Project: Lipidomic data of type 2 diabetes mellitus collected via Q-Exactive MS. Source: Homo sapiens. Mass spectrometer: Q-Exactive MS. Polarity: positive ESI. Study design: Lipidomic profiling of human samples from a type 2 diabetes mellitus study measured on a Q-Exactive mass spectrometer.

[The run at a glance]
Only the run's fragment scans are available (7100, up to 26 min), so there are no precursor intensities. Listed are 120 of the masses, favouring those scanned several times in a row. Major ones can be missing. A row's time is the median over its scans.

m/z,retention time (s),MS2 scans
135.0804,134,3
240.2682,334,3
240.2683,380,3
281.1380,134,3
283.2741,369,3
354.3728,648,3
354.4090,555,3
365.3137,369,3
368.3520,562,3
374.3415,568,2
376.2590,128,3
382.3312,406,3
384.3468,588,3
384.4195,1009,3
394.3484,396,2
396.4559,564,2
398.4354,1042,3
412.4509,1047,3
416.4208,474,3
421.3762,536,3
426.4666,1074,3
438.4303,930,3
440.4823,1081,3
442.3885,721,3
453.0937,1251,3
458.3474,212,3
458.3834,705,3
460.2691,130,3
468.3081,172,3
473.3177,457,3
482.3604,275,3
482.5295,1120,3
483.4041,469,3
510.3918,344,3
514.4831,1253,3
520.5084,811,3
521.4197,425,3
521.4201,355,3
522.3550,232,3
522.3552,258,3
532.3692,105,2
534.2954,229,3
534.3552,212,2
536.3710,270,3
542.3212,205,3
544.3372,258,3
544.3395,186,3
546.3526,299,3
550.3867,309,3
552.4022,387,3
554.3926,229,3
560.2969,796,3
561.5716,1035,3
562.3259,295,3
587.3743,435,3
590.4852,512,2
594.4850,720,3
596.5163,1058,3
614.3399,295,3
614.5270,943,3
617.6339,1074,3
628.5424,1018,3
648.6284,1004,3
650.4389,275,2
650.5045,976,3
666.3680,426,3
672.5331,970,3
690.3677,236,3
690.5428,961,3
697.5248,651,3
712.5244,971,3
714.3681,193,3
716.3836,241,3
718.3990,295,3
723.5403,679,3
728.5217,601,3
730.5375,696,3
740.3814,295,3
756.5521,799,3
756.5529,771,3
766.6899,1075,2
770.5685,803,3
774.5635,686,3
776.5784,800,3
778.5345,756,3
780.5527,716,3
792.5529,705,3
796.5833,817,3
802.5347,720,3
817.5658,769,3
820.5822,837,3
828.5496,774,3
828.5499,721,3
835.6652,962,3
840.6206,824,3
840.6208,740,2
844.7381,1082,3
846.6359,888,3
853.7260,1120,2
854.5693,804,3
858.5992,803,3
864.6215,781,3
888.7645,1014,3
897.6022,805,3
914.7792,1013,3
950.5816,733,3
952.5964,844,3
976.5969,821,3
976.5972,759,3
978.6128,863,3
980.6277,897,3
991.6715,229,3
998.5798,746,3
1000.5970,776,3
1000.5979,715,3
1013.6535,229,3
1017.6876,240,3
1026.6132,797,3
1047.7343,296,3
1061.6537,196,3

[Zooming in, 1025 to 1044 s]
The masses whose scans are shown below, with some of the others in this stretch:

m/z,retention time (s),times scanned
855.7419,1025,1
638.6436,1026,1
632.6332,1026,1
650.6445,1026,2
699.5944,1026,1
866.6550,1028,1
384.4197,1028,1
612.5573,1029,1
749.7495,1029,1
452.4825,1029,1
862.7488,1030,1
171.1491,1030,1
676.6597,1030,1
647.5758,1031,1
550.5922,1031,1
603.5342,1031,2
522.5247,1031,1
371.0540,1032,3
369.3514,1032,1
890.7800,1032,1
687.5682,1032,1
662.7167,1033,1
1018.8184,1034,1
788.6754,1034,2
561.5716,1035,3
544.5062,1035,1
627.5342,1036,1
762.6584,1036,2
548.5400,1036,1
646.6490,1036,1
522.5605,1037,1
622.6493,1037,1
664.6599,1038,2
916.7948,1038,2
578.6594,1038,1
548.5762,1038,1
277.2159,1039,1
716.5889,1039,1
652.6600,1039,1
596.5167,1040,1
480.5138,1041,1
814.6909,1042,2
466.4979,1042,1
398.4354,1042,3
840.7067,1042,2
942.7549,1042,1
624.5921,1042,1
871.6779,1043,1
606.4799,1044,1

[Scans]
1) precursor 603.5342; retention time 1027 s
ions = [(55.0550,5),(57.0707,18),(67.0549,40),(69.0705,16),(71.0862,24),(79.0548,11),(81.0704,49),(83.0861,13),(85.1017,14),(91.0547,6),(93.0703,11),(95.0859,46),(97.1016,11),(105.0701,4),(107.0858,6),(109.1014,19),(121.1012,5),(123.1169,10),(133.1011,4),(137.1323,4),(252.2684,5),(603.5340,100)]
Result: C39H71O4+; most likely C39H72O5 as [M+H-H2O]+. No structure assigned. Class: Glycerolipids.
Peaks:
- 603.5340 = C39H71O4+ (precursor)
- 137.1323 = C10H17+
- 133.1011 = C10H13+
- 123.1169 = C9H15+
- 121.1012 = C9H13+
- 109.1014 = C8H13+
- 107.0858 = C8H11+
- 105.0701 = C8H9+
- 97.1016 = C7H13+
- 95.0859 = C7H11+
- 93.0703 = C7H9+
- 91.0547 = C7H7+
- 85.1017 = C6H13+
- 83.0861 = C6H11+
- 81.0704 = C6H9+
- 79.0548 = C6H7+
- 71.0862 = C5H11+
- 69.0705 = C5H9+
- 67.0549 = C5H7+
- 57.0707 = C4H9+
- 55.0550 = C4H7+

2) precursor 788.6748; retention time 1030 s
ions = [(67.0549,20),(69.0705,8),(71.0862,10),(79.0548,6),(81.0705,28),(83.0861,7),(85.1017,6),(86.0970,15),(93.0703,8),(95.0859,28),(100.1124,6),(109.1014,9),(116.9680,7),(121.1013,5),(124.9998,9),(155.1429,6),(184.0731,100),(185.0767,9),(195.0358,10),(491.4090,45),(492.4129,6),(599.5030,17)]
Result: The ion is best explained as C49H90NO6+.
Peaks:
- 599.5030 = C39H67O4+
- 491.4090 = C31H55O4+
- 155.1429 = C10H19O+
- 121.1013 = C9H13+
- 109.1014 = C8H13+
- 100.1124 = C6H14N+
- 95.0859 = C7H11+
- 93.0703 = C7H9+
- 86.0970 = C5H12N+
- 85.1017 = C6H13+
- 83.0861 = C6H11+
- 81.0705 = C6H9+
- 79.0548 = C6H7+
- 71.0862 = C5H11+
- 69.0705 = C5H9+
- 67.0549 = C5H7+

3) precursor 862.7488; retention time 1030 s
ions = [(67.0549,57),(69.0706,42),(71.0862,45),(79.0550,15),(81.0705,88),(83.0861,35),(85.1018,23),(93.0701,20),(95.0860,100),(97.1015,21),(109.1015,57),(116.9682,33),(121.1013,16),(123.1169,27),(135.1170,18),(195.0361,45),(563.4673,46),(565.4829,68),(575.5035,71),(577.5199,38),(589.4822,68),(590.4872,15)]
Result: C53H100NO7+; most likely C53H96O7 as [M+NH4]+. No structure assigned. Class: Glycerolipids.
Peaks:
- 589.4822 = C37H65O5+
- 577.5199 = C37H69O4+
- 575.5035 = C37H67O4+
- 565.4829 = C35H65O5+
- 563.4673 = C35H63O5+
- 135.1170 = C10H15+
- 123.1169 = C9H15+
- 121.1013 = C9H13+
- 109.1015 = C8H13+
- 97.1015 = C7H13+
- 95.0860 = C7H11+
- 93.0701 = C7H9+
- 85.1018 = C6H13+
- 83.0861 = C6H11+
- 81.0705 = C6H9+
- 79.0550 = C6H7+
- 71.0862 = C5H11+
- 69.0706 = C5H9+
- 67.0549 = C5H7+

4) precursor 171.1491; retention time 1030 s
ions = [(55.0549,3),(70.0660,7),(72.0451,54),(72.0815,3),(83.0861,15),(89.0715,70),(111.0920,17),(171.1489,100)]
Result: C9H19N2O+; most likely C9H18N2O as [M+H]+. No structure assigned.
Possible structures for C9H18N2O [M+H]+ (probability):
- 0.28 3-Cyclohexyl-1,1-dimethylurea, CN(C)C(=O)NC1CCCCC1
- 0.72 other
Peaks:
- 171.1489 = C9H19N2O+ (precursor)
- 111.0920 = C6H11N2+
- 89.0715 = C3H9N2O+
- 83.0861 = C6H11+
- 72.0815 = C4H10N+
- 72.0451 = C3H6NO+
- 70.0660 = C4H8N+
- 55.0549 = C4H7+

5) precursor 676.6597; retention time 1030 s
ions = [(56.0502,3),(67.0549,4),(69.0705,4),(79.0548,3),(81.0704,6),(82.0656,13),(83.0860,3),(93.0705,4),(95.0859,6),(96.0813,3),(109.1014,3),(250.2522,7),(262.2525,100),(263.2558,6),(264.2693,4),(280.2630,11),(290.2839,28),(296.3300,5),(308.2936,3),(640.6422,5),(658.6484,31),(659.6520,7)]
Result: Composition C44H86NO3+; not identified further.

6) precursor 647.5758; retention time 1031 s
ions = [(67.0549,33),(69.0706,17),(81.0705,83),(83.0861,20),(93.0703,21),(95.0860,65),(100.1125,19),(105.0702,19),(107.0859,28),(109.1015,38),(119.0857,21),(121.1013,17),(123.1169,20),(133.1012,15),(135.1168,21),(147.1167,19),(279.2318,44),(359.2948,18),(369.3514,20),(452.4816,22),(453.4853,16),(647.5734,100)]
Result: Fragments with one fitting formula: 147.1167 C11H15+, 135.1168 C10H15+, 133.1012 C10H13+, 123.1169 C9H15+, 121.1013 C9H13+, 119.0857 C9H11+, 109.1015 C8H13+, 107.0859 C8H11+, 105.0702 C8H9+, 100.1125 C6H14N+, 95.0860 C7H11+, 93.0703 C7H9+, 83.0861 C6H11+, 81.0705 C6H9+, 69.0706 C5H9+, 67.0549 C5H7+. No confident formula. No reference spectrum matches.

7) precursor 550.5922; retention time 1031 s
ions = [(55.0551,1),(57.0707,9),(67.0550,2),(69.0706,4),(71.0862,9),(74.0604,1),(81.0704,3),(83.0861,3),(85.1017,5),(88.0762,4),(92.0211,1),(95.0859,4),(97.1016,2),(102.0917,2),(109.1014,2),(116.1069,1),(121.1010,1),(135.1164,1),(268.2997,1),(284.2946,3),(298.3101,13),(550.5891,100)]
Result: Fragments with one fitting formula: 121.1010 C9H13+, 116.1069 C6H14NO+, 109.1014 C8H13+, 102.0917 C5H12NO+, 97.1016 C7H13+, 95.0859 C7H11+, 88.0762 C4H10NO+, 85.1017 C6H13+, 83.0861 C6H11+, 81.0704 C6H9+, 74.0604 C3H8NO+, 71.0862 C5H11+, 69.0706 C5H9+. No confident formula. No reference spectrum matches.

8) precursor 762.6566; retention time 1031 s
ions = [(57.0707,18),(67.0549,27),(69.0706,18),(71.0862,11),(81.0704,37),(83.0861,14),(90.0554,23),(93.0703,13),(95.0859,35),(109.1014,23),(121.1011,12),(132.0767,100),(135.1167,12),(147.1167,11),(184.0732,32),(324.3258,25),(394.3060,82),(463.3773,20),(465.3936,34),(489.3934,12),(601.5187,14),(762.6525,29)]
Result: Precursor ion composition C47H88NO6+; no structure assigned.
Peaks:
- 601.5187 = C39H69O4+
- 489.3934 = C31H53O4+
- 465.3936 = C29H53O4+
- 324.3258 = C21H42NO+
- 147.1167 = C11H15+
- 135.1167 = C10H15+
- 121.1011 = C9H13+
- 109.1014 = C8H13+
- 95.0859 = C7H11+
- 93.0703 = C7H9+
- 90.0554 = C3H8NO2+
- 83.0861 = C6H11+
- 81.0704 = C6H9+
- 71.0862 = C5H11+
- 69.0706 = C5H9+
- 67.0549 = C5H7+
- 57.0707 = C4H9+

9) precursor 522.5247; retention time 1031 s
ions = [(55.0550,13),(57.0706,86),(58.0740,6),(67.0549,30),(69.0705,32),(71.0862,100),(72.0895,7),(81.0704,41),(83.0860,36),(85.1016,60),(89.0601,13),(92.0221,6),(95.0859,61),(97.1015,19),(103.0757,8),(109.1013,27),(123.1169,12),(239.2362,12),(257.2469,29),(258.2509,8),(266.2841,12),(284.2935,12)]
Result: Composition C34H68NO2+; not identified further.
Peaks:
- 266.2841 = C18H36N+
- 123.1169 = C9H15+
- 109.1013 = C8H13+
- 103.0757 = C5H11O2+
- 97.1015 = C7H13+
- 95.0859 = C7H11+
- 85.1016 = C6H13+
- 83.0860 = C6H11+
- 81.0704 = C6H9+
- 71.0862 = C5H11+
- 69.0705 = C5H9+
- 67.0549 = C5H7+
- 57.0706 = C4H9+
- 55.0550 = C4H7+

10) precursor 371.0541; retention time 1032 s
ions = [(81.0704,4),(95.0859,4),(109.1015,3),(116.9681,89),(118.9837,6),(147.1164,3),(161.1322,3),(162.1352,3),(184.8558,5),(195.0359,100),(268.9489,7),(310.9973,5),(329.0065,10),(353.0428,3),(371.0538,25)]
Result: Likely metal adduct ion.

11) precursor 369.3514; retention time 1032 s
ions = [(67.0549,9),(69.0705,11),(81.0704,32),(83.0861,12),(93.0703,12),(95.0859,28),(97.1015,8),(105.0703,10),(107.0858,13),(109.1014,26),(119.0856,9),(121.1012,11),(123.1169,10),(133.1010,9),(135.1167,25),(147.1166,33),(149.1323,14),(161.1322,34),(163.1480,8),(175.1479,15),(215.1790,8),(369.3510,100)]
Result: Composition C27H45+; not identified further. Class: Steroids and steroid derivatives. May be an in-source fragment.
Peaks:
- 369.3510 = C27H45+ (precursor)
- 215.1790 = C16H23+
- 175.1479 = C13H19+
- 163.1480 = C12H19+
- 161.1322 = C12H17+
- 149.1323 = C11H17+
- 147.1166 = C11H15+
- 135.1167 = C10H15+
- 133.1010 = C10H13+
- 123.1169 = C9H15+
- 121.1012 = C9H13+
- 119.0856 = C9H11+
- 109.1014 = C8H13+
- 107.0858 = C8H11+
- 105.0703 = C8H9+
- 97.1015 = C7H13+
- 95.0859 = C7H11+
- 93.0703 = C7H9+
- 83.0861 = C6H11+
- 81.0704 = C6H9+
- 69.0705 = C5H9+
- 67.0549 = C5H7+

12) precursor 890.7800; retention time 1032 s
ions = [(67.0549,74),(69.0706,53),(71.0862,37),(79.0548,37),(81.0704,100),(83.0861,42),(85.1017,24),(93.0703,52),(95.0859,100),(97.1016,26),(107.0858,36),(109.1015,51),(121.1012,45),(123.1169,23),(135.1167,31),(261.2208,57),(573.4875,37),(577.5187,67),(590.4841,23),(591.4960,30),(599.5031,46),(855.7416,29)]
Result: Tentative composition C55H104NO7+.
Peaks:
- 577.5187 = C37H69O4+
- 573.4875 = C37H65O4+
- 135.1167 = C10H15+
- 123.1169 = C9H15+
- 121.1012 = C9H13+
- 109.1015 = C8H13+
- 107.0858 = C8H11+
- 97.1016 = C7H13+
- 95.0859 = C7H11+
- 93.0703 = C7H9+
- 85.1017 = C6H13+
- 83.0861 = C6H11+
- 81.0704 = C6H9+
- 79.0548 = C6H7+
- 71.0862 = C5H11+
- 69.0706 = C5H9+
- 67.0549 = C5H7+

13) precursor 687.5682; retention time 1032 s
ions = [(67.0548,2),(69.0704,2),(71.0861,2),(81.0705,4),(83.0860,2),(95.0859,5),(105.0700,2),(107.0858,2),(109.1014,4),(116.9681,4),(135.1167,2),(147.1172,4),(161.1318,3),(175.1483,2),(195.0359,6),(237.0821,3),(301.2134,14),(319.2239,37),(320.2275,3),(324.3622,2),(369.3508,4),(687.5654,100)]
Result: Fragments with one fitting formula: 147.1172 C11H15+, 135.1167 C10H15+, 109.1014 C8H13+, 107.0858 C8H11+, 105.0700 C8H9+, 95.0859 C7H11+, 83.0860 C6H11+, 81.0705 C6H9+, 71.0861 C5H11+, 69.0704 C5H9+. No confident formula. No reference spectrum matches.

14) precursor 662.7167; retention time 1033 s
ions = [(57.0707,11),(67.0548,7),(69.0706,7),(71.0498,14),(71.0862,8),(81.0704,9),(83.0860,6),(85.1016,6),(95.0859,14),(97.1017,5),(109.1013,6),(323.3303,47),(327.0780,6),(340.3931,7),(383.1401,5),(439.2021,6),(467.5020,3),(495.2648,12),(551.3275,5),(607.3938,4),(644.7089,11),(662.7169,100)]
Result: Tentative composition C45H92NO+.
Peaks:
- 662.7169 = C45H92NO+ (precursor)
- 644.7089 = C45H90N+
- 109.1013 = C8H13+
- 97.1017 = C7H13+
- 95.0859 = C7H11+
- 85.1016 = C6H13+
- 83.0860 = C6H11+
- 81.0704 = C6H9+
- 71.0862 = C5H11+
- 71.0498 = C4H7O+
- 69.0706 = C5H9+
- 67.0548 = C5H7+
- 57.0707 = C4H9+

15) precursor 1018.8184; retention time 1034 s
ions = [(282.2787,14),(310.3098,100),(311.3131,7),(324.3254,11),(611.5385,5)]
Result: Tentative composition C61H113NO8P+.

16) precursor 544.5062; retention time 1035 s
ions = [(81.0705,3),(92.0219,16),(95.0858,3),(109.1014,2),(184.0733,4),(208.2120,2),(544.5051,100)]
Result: Composition C34H67NNaO2+; not identified further. This ion alone may not settle the call.

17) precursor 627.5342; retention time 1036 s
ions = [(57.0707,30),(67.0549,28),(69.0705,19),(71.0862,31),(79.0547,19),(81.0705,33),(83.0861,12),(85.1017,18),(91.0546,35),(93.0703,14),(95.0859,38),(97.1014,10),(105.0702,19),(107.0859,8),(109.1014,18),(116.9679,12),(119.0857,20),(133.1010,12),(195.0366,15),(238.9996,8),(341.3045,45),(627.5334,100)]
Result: Tentative composition C41H71O4+.
Peaks:
- 627.5334 = C41H71O4+ (precursor)
- 133.1010 = C10H13+
- 119.0857 = C9H11+
- 109.1014 = C8H13+
- 107.0859 = C8H11+
- 105.0702 = C8H9+
- 97.1014 = C7H13+
- 95.0859 = C7H11+
- 93.0703 = C7H9+
- 91.0546 = C7H7+
- 85.1017 = C6H13+
- 83.0861 = C6H11+
- 81.0705 = C6H9+
- 79.0547 = C6H7+
- 71.0862 = C5H11+
- 69.0705 = C5H9+
- 67.0549 = C5H7+
- 57.0707 = C4H9+

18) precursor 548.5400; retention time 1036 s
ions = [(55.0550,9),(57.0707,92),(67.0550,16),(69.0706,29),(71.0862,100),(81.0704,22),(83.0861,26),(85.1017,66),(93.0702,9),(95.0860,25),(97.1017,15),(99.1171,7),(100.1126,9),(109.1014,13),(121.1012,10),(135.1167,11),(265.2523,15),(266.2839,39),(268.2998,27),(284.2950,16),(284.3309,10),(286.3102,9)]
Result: Tentative composition C36H70NO2+.
Possible structures for C36H69NO2 [M+H]+ (probability):
- 0.10 [[(Z)-octadec-9-enyl]amino] (Z)-octadec-9-enoate, CCCCCCCCC=CCCCCCCCCNOC(=O)CCCCCCCC=CCCCCCCCC
- 0.05 [(Z)-18-aminooctadec-9-enyl] (Z)-octadec-9-enoate, CCCCCCCCC=CCCCCCCCC(=O)OCCCCCCCCC=CCCCCCCCCN
- 0.85 other
Peaks:
- 286.3102 = C18H40NO+
- 284.2950 = C18H38NO+
- 268.2998 = C18H38N+
- 266.2839 = C18H36N+
- 265.2523 = C18H33O+
- 135.1167 = C10H15+
- 121.1012 = C9H13+
- 109.1014 = C8H13+
- 100.1126 = C6H14N+
- 99.1171 = C7H15+
- 97.1017 = C7H13+
- 95.0860 = C7H11+
- 93.0702 = C7H9+
- 85.1017 = C6H13+
- 83.0861 = C6H11+
- 81.0704 = C6H9+
- 71.0862 = C5H11+
- 69.0706 = C5H9+
- 67.0550 = C5H7+
- 57.0707 = C4H9+
- 55.0550 = C4H7+

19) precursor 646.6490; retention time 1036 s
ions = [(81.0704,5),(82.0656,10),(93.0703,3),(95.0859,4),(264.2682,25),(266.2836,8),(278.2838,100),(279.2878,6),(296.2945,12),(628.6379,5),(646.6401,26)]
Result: Composition C43H84NO2+; not identified further.

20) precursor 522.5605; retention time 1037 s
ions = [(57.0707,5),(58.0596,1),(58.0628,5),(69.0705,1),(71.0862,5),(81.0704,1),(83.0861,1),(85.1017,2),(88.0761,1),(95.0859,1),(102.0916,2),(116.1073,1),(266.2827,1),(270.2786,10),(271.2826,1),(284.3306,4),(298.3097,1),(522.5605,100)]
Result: C35H72NO+; most likely C35H71NO as [M+H]+. No structure assigned.

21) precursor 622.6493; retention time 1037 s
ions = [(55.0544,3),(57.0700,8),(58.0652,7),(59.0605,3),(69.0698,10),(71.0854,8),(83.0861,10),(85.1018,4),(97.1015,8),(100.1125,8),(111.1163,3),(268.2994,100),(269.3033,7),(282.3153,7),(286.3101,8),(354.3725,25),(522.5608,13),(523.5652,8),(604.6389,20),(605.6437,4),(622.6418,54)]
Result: Fragments with one fitting formula: 100.1125 C6H14N+, 97.1015 C7H13+, 83.0861 C6H11+, 71.0854 C5H11+, 69.0698 C5H9+, 58.0652 C3H8N+, 57.0700 C4H9+. No confident formula. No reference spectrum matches.

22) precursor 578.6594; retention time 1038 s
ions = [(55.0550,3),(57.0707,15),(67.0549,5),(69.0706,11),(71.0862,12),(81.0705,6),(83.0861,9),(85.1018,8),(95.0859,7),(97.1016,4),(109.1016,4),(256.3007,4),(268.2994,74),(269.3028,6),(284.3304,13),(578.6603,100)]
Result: Tentative composition C40H84N+.

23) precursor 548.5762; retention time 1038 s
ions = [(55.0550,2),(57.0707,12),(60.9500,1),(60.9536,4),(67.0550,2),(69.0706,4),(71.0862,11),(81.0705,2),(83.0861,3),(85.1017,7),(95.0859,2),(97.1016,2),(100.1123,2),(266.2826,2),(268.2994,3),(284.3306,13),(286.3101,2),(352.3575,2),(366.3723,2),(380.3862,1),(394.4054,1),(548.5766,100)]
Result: C37H74NO+; most likely C37H73NO as [M+H]+. No structure assigned. Class: Fatty Acyls.
Possible structures for C37H73NO [M+H]+ (probability):
- 0.07 CCCCCCCCC=CCCCCCCCC(=O)N(C)CCCCCCCCCCCCCCCCCC (in silico)
- 0.05 CCCCCCCCC=CCCCCCCCC(=O)NCCCCCCCCCCCCCCCCCCC (in silico)
- 0.88 other
Peaks:
- 548.5766 = C37H74NO+ (precursor)
- 394.4054 = C26H52NO+
- 352.3575 = C23H46NO+
- 100.1123 = C6H14N+
- 97.1016 = C7H13+
- 95.0859 = C7H11+
- 85.1017 = C6H13+
- 83.0861 = C6H11+
- 81.0705 = C6H9+
- 71.0862 = C5H11+
- 69.0706 = C5H9+
- 67.0550 = C5H7+
- 57.0707 = C4H9+
- 55.0550 = C4H7+

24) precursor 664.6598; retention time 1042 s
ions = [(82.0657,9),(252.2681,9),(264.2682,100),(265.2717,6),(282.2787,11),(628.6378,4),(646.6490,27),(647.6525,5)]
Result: Level 3: Cer 18:1;O2/25:0 | C43H85NO3 | [M+H]+.
Peaks:
- 646.6490 = C43H84NO2+
- 82.0657 = C5H8N+

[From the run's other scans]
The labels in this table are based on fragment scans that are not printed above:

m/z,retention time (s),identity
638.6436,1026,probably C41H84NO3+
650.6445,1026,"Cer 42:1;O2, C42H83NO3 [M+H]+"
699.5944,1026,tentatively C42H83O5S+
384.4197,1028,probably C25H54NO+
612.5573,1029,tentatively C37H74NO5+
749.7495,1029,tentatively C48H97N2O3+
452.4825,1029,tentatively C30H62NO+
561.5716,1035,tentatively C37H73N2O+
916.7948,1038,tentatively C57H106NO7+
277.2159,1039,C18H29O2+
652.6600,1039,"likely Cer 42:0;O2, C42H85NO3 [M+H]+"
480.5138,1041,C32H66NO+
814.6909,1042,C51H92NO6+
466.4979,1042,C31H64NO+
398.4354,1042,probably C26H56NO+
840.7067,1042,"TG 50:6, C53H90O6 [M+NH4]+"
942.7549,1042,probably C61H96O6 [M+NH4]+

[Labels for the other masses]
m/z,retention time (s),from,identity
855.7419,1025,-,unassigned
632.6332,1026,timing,probably [M+H-H2O]+ of the molecule that gives 650.6445 (Cer 42:1;O2)
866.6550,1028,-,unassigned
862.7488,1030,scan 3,probably C53H96O7 [M+NH4]+
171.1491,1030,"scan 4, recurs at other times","probably C9H18N2O [M+H]+ (perhaps background, or a peak's tail)"
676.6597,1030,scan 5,probably C44H86NO3+
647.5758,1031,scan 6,unassigned
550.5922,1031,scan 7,unassigned
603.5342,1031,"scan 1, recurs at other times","probably C39H72O5 [M+H-H2O]+ (perhaps background, or a peak's tail)"
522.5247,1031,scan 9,C34H68NO2+
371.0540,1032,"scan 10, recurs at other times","probably a metal adduct ion (perhaps background, or a peak's tail)"
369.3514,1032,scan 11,C27H45+
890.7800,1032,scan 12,tentatively C55H104NO7+
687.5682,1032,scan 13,unassigned
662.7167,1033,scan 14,tentatively C45H92NO+
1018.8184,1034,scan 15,tentatively C61H113NO8P+
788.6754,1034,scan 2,C49H90NO6+
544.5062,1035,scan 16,probably C34H67NNaO2+
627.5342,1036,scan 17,tentatively C41H71O4+
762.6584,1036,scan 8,C47H88NO6+
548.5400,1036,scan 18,tentatively C36H70NO2+
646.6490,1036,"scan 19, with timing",probably [M+H-H2O]+ of the molecule that gives 664.6599 (Cer 18:1;O2/25:0)
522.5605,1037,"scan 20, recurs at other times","probably C35H71NO [M+H]+ (perhaps background, or a peak's tail)"
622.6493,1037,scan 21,unassigned
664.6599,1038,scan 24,"Cer 18:1;O2/25:0, C43H85NO3 [M+H]+"
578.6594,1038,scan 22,tentatively C40H84N+
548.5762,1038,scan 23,probably C37H73NO [M+H]+
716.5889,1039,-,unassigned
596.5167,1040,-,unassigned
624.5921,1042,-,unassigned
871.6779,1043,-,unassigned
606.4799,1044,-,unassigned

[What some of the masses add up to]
- At 1026 s, 2 masses probably come from one molecule, Cer 42:1;O2 (C42H83NO3): 650.6445 [M+H]+ and 632.6332 [M+H-H2O]+.
- At 1038 s, 2 masses probably come from one molecule, Cer 18:1;O2/25:0 (C43H85NO3): 664.6599 [M+H]+ and 646.6490 [M+H-H2O]+.